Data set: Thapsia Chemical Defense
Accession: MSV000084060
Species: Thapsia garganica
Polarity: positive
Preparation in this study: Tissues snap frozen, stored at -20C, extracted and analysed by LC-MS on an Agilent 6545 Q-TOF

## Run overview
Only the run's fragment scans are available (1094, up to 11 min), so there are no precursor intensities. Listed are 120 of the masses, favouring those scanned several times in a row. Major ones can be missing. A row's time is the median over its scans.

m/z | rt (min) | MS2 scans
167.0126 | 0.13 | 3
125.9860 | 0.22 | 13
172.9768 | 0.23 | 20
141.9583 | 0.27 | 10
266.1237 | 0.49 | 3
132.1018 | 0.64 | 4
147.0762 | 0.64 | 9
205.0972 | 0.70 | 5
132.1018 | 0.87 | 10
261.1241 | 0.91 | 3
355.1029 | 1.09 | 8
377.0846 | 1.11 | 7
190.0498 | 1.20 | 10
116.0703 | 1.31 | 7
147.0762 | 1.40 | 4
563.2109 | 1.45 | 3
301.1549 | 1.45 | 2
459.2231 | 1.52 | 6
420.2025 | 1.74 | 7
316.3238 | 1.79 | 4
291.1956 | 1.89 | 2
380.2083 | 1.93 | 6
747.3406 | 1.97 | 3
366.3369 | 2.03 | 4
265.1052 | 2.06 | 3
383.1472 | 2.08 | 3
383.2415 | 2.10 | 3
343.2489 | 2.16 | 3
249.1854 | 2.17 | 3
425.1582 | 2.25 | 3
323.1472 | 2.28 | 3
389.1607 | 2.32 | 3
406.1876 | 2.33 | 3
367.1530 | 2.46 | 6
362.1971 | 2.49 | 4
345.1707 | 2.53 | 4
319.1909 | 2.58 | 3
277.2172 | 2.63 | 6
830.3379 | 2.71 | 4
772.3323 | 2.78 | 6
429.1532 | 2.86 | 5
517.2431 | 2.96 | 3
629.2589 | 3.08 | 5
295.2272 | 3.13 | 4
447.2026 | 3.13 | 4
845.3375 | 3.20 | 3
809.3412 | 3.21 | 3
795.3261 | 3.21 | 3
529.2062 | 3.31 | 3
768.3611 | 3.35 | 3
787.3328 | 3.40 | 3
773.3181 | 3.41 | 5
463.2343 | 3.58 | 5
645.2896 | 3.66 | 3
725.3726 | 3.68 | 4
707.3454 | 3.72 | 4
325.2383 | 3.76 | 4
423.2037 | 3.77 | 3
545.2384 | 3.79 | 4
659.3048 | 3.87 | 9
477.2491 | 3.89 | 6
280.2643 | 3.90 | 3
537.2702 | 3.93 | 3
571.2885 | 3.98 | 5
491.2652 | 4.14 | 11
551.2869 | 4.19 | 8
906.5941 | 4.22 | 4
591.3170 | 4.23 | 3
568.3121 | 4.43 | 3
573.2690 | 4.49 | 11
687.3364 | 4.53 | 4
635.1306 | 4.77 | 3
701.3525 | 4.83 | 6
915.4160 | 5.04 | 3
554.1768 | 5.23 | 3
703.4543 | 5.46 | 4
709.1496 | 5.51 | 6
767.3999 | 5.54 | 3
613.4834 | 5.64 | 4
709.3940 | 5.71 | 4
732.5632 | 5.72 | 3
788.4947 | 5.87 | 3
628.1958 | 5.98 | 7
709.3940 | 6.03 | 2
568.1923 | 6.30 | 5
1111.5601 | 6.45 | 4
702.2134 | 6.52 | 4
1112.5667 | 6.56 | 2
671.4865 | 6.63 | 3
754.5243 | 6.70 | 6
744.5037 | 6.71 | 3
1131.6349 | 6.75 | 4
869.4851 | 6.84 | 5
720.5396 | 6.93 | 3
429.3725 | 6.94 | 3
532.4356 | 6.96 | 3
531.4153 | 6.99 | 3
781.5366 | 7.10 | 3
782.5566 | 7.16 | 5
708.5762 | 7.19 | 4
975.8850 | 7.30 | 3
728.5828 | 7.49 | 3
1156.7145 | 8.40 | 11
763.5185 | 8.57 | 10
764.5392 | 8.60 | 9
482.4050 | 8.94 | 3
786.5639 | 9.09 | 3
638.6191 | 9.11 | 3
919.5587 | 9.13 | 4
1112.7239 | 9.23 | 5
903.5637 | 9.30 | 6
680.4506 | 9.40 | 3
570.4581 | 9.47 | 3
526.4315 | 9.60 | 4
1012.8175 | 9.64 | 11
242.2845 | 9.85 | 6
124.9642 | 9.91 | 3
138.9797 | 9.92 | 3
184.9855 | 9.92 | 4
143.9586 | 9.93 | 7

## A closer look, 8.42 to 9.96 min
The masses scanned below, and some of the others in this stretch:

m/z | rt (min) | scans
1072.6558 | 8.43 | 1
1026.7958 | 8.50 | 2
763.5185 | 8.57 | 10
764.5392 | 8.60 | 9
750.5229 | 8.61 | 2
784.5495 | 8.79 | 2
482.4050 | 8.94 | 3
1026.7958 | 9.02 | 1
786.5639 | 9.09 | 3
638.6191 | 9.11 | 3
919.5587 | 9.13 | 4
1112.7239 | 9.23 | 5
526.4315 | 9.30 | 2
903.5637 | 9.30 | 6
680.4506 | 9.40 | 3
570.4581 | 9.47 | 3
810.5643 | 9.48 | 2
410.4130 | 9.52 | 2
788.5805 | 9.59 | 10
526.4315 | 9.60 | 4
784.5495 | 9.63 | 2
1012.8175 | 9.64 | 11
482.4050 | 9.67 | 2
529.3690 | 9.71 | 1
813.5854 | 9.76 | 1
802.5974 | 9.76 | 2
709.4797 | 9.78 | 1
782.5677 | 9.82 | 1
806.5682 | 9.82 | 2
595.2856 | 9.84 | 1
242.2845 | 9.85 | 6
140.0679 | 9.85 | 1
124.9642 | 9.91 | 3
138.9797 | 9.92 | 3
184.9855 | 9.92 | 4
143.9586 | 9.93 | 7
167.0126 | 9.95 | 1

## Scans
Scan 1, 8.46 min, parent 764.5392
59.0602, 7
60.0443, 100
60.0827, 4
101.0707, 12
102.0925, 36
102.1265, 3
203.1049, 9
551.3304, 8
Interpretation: By mass alone: 101.0707 C4H9N2O+, 60.0443 C2H6NO+, 59.0602 C2H7N2+.

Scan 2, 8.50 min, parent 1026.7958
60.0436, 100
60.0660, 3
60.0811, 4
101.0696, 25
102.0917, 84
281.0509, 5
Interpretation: By mass alone: 102.0917 C5H12NO+, 60.0436 C2H6NO+.

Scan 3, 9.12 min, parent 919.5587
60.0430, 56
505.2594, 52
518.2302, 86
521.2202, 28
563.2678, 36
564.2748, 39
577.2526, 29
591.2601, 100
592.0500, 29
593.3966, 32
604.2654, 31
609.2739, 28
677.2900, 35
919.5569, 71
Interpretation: Not annotated.

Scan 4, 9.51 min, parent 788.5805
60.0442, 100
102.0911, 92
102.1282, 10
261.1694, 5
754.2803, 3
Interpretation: By mass alone: 102.1282 C6H16N+, 102.0911 C5H12NO+, 60.0442 C2H6NO+.

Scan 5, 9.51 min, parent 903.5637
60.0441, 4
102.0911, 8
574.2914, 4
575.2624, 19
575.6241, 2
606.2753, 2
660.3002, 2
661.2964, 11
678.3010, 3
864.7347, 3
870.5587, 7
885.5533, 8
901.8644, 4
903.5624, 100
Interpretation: Ion C55H75N4O7+, likely [M+H]+ of C55H74N4O7; structure open. This scan alone may not settle the call. (p = 0.88).
Annotated peaks: 903.5624 precursor; 885.5533 C55H73N4O6+ (loss of H2O); 678.3010 C39H42N4O7+•; 575.2624 C35H35N4O4+; 102.0911 C5H12NO+; 60.0441 C2H6NO+

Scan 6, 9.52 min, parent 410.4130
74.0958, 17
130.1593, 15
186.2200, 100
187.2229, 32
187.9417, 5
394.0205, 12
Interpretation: By mass alone: 130.1593 C8H20N+, 74.0958 C4H12N+.

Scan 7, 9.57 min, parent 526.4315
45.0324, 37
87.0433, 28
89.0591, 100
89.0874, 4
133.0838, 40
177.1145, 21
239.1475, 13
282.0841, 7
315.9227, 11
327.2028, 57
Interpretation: Composition C27H60NO8+; not identified further. This scan alone may not settle the call. (p = 0.97).
Annotated peaks: 239.1475 C10H23O6+; 87.0433 C4H7O2+; 45.0324 C2H5O+

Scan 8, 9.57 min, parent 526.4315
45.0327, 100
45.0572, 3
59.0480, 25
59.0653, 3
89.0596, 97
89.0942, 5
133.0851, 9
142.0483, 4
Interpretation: Ion formula probably C27H60NO8+. This scan alone may not settle the call. (p = 0.87).
Annotated peaks: 45.0327 C2H5O+
Ranked candidates for C27H56O8 [M+NH4]+: 11% CCCCCCCCCCCCCOCCOCCOCCOCCOCCOCCOCCO; 3% CCCCCCCCCCCC(C)OCCOCCOCCOCCOCCOCCOCCO (in silico); 3% CC(C)CCCCCCCCCCOCCOCCOCCOCCOCCOCCOCCO; 83% other

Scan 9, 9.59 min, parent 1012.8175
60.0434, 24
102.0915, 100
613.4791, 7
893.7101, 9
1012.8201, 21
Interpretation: By mass alone: 102.0915 C5H12NO+, 60.0434 C2H6NO+.

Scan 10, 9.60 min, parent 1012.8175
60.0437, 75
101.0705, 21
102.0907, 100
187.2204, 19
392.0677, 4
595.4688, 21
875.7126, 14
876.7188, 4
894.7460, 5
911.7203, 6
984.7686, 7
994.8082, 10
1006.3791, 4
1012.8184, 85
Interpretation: By mass alone: 101.0705 C4H9N2O+, 60.0437 C2H6NO+.

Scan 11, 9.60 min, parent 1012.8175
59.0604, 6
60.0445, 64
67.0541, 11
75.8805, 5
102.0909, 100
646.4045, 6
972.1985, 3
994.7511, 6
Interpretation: By mass alone: 67.0541 C5H7+, 60.0445 C2H6NO+, 59.0604 C2H7N2+.

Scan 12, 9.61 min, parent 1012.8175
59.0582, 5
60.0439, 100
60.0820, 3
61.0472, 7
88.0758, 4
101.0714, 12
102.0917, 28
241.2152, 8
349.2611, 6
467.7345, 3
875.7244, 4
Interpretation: By mass alone: 102.0917 C5H12NO+, 101.0714 C4H9N2O+, 60.0439 C2H6NO+.

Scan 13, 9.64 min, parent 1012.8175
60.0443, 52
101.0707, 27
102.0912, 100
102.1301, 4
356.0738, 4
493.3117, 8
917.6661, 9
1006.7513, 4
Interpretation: By mass alone: 102.0912 C5H12NO+, 101.0707 C4H9N2O+, 60.0443 C2H6NO+.

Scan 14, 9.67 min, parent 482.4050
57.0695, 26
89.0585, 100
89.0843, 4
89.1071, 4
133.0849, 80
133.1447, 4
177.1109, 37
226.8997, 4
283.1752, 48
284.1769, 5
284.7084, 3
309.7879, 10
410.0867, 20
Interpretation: Ion C25H56NO7+, likely [M+NH4]+ of C25H52O7; structure open. This scan alone may not settle the call. (p = 0.88).
Annotated peaks: 283.1752 C12H27O7+; 57.0695 C4H9+
Ranked candidates for C25H52O7 [M+NH4]+: 20% CCCCCCCCCCCCCOCCOCCOCCOCCOCCOCCO; 9% CCCCCCCCCCCC(C)OCCOCCOCCOCCOCCOCCO (in silico); 71% other

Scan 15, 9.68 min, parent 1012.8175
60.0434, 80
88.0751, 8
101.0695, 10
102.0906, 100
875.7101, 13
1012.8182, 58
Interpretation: By mass alone: 88.0751 C4H10NO+, 60.0434 C2H6NO+.

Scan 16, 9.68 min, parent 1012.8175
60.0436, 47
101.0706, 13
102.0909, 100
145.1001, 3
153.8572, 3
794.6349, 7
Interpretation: By mass alone: 101.0706 C4H9N2O+, 60.0436 C2H6NO+.

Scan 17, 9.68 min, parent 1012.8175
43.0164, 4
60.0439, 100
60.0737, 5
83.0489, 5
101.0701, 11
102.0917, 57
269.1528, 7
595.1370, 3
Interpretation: By mass alone: 102.0917 C5H12NO+, 101.0701 C4H9N2O+, 60.0439 C2H6NO+.

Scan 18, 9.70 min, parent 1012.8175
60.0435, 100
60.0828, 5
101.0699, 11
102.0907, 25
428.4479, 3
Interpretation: By mass alone: 101.0699 C4H9N2O+, 60.0435 C2H6NO+.

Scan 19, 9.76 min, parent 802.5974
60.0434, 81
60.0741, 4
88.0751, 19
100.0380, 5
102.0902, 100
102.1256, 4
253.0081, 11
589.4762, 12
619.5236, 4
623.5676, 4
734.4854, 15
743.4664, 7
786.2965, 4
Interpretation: By mass alone: 88.0751 C4H10NO+, 60.0434 C2H6NO+.

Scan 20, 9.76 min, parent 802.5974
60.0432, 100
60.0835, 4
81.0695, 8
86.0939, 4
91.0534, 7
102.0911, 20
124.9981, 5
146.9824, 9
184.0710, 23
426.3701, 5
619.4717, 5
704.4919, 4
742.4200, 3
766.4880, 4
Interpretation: Ion formula probably C44H85NO9P+.

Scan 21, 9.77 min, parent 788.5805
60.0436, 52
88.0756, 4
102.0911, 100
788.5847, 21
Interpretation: By mass alone: 102.0911 C5H12NO+, 60.0436 C2H6NO+.

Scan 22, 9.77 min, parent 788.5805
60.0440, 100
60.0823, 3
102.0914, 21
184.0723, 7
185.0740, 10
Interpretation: By mass alone: 102.0914 C5H12NO+, 60.0440 C2H6NO+.

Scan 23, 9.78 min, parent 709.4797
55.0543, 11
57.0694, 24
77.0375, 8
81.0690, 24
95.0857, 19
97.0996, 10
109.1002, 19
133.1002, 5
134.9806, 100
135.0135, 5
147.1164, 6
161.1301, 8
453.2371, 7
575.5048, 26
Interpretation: Ion C38H71NaO8P+, likely [M+Na]+ of C38H71O8P; structure open. (p = 0.91).
Annotated peaks: 575.5048 C37H67O4+; 453.2371 C22H39NaO6P+; 147.1164 C11H15+; 134.9806 CH5NaO4P+; 133.1002 C10H13+; 109.1002 C8H13+; 95.0857 C7H11+; 81.0690 C6H9+; 77.0375 C6H5+; 57.0694 C4H9+; 55.0543 C4H7+

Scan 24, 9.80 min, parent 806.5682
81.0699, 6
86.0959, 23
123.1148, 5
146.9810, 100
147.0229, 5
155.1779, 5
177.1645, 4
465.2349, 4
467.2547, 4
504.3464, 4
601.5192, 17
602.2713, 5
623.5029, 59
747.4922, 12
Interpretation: Ion formula probably C44H82NNaO8P+. (p = 0.63).
Annotated peaks: 747.4922 C41H73NaO8P+ (loss of C3H9N); 601.5192 C39H69O4+; 504.3464 C26H51NO6P+; 465.2349 C23H39NaO6P+; 146.9810 C2H5NaO4P+; 86.0959 C5H12N+; 81.0699 C6H9+

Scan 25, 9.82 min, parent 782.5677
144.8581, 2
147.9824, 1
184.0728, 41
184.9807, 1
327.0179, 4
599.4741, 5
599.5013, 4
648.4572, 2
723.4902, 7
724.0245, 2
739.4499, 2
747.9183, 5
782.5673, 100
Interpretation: Tentatively the lipid PC 36:4 (C44H80NO8P, [M+H]+). (p = 0.57).
Annotated peaks: 782.5673 precursor; 648.4572 C34H67NO8P+; 599.5013 C39H67O4+; 184.0728 C5H15NO4P+

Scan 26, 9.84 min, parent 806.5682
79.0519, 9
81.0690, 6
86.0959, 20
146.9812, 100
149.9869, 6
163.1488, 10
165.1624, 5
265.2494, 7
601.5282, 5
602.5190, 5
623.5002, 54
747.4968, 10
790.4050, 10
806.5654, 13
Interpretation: Ion formula probably C44H82NNaO8P+. (p = 0.63).
Annotated peaks: 806.5654 precursor; 265.2494 C16H34NaO+; 165.1624 C12H21+; 146.9812 C2H5NaO4P+; 86.0959 C5H12N+; 81.0690 C6H9+

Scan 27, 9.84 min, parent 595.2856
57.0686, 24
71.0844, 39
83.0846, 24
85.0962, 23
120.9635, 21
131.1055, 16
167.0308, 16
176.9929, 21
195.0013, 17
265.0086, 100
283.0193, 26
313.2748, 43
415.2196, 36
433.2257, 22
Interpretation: Tentatively the lipid LPI 16:0 (C25H49O12P, [M+Na]+). (p = 0.51).
Annotated peaks: 415.2196 C19H37NaO6P+; 265.0086 C6H11NaO8P+; 176.9929 C3H7NaO5P+; 167.0308 C6H8NaO4+; 131.1055 C7H15O2+; 83.0846 C6H11+; 71.0844 C5H11+

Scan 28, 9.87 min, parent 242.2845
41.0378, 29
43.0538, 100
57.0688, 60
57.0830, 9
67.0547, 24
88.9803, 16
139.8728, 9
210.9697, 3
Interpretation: Composition C16H36N+; not identified further. (p = 0.98). Likely class: Organonitrogen compounds. This scan alone may not settle the call.
Annotated peaks: 57.0688 C4H9+; 43.0538 C3H7+; 41.0378 C3H5+

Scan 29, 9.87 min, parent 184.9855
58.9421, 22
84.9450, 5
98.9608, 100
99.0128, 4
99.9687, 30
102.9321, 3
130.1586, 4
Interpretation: Likely inorganic or metal-containing ion. (p = 0.80)

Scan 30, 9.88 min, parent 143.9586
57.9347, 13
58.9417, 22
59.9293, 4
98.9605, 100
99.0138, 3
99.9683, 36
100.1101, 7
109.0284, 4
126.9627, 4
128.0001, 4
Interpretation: Likely inorganic or metal-containing ion. (p = 0.80)

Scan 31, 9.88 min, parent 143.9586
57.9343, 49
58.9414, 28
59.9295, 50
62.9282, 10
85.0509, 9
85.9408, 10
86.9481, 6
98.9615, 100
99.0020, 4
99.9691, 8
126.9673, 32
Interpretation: Likely inorganic or metal-containing ion. (p = 0.80)

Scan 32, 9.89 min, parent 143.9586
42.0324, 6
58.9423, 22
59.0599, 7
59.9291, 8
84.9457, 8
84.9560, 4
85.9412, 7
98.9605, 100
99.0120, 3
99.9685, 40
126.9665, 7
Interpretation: Likely inorganic or metal-containing ion. (p = 0.80)

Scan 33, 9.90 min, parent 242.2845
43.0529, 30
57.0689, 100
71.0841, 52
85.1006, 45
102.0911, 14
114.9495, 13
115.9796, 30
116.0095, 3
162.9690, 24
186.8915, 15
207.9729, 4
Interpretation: Composition C16H36N+; not identified further. This scan alone may not settle the call.

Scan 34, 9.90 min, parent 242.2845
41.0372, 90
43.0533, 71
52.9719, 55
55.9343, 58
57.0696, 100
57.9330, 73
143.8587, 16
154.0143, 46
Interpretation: Composition C16H36N+; not identified further. This scan alone may not settle the call.

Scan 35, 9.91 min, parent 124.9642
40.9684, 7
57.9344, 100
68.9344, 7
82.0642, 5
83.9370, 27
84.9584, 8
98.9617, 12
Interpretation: Likely inorganic or metal-containing ion. (p = 0.80)

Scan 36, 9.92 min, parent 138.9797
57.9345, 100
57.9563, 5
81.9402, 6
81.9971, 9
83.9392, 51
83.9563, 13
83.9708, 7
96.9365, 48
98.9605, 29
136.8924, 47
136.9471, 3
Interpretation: Likely inorganic or metal-containing ion. (p = 0.65)

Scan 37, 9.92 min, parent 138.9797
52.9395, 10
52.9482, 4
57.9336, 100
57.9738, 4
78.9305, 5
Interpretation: Likely inorganic or metal-containing ion. (p = 0.65)

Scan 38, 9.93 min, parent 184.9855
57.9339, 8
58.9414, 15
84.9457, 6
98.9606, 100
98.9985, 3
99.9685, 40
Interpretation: Likely inorganic or metal-containing ion. (p = 0.80)

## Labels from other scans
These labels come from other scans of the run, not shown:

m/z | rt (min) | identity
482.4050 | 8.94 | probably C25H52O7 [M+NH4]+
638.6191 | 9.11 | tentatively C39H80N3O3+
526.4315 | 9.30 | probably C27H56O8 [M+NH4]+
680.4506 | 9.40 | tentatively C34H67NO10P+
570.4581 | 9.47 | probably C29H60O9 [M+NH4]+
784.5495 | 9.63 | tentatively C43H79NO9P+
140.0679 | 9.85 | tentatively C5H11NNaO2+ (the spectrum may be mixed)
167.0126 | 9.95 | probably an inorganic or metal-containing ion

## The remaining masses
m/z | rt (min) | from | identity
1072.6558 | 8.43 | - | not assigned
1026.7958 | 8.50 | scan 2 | not assigned
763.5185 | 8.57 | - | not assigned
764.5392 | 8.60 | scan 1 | not assigned
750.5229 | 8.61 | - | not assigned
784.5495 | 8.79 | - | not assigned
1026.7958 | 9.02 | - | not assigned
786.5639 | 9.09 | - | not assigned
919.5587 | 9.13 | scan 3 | not assigned
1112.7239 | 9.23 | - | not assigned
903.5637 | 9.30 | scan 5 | probably C55H74N4O7 [M+H]+
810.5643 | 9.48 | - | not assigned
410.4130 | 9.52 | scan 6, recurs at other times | not assigned (perhaps background, or a peak's tail)
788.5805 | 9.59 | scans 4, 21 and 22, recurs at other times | not assigned (perhaps background, or a peak's tail)
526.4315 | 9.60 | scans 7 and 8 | probably C27H60NO8+
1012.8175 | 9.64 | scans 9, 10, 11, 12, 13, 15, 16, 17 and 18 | not assigned
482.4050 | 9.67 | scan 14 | probably C25H52O7 [M+NH4]+
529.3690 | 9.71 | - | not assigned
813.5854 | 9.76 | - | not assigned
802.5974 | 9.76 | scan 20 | tentatively C44H85NO9P+
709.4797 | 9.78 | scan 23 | probably C38H71O8P [M+Na]+
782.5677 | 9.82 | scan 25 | tentatively PC 36:4, C44H80NO8P [M+H]+
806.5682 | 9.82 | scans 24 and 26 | tentatively C44H82NNaO8P+
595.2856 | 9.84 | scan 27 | tentatively LPI 16:0, C25H49O12P [M+Na]+
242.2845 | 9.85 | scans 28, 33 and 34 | probably C16H36N+
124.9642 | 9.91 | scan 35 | probably an inorganic or metal-containing ion
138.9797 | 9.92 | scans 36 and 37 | probably an inorganic or metal-containing ion
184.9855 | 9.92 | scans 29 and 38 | probably an inorganic or metal-containing ion
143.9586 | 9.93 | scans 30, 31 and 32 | probably an inorganic or metal-containing ion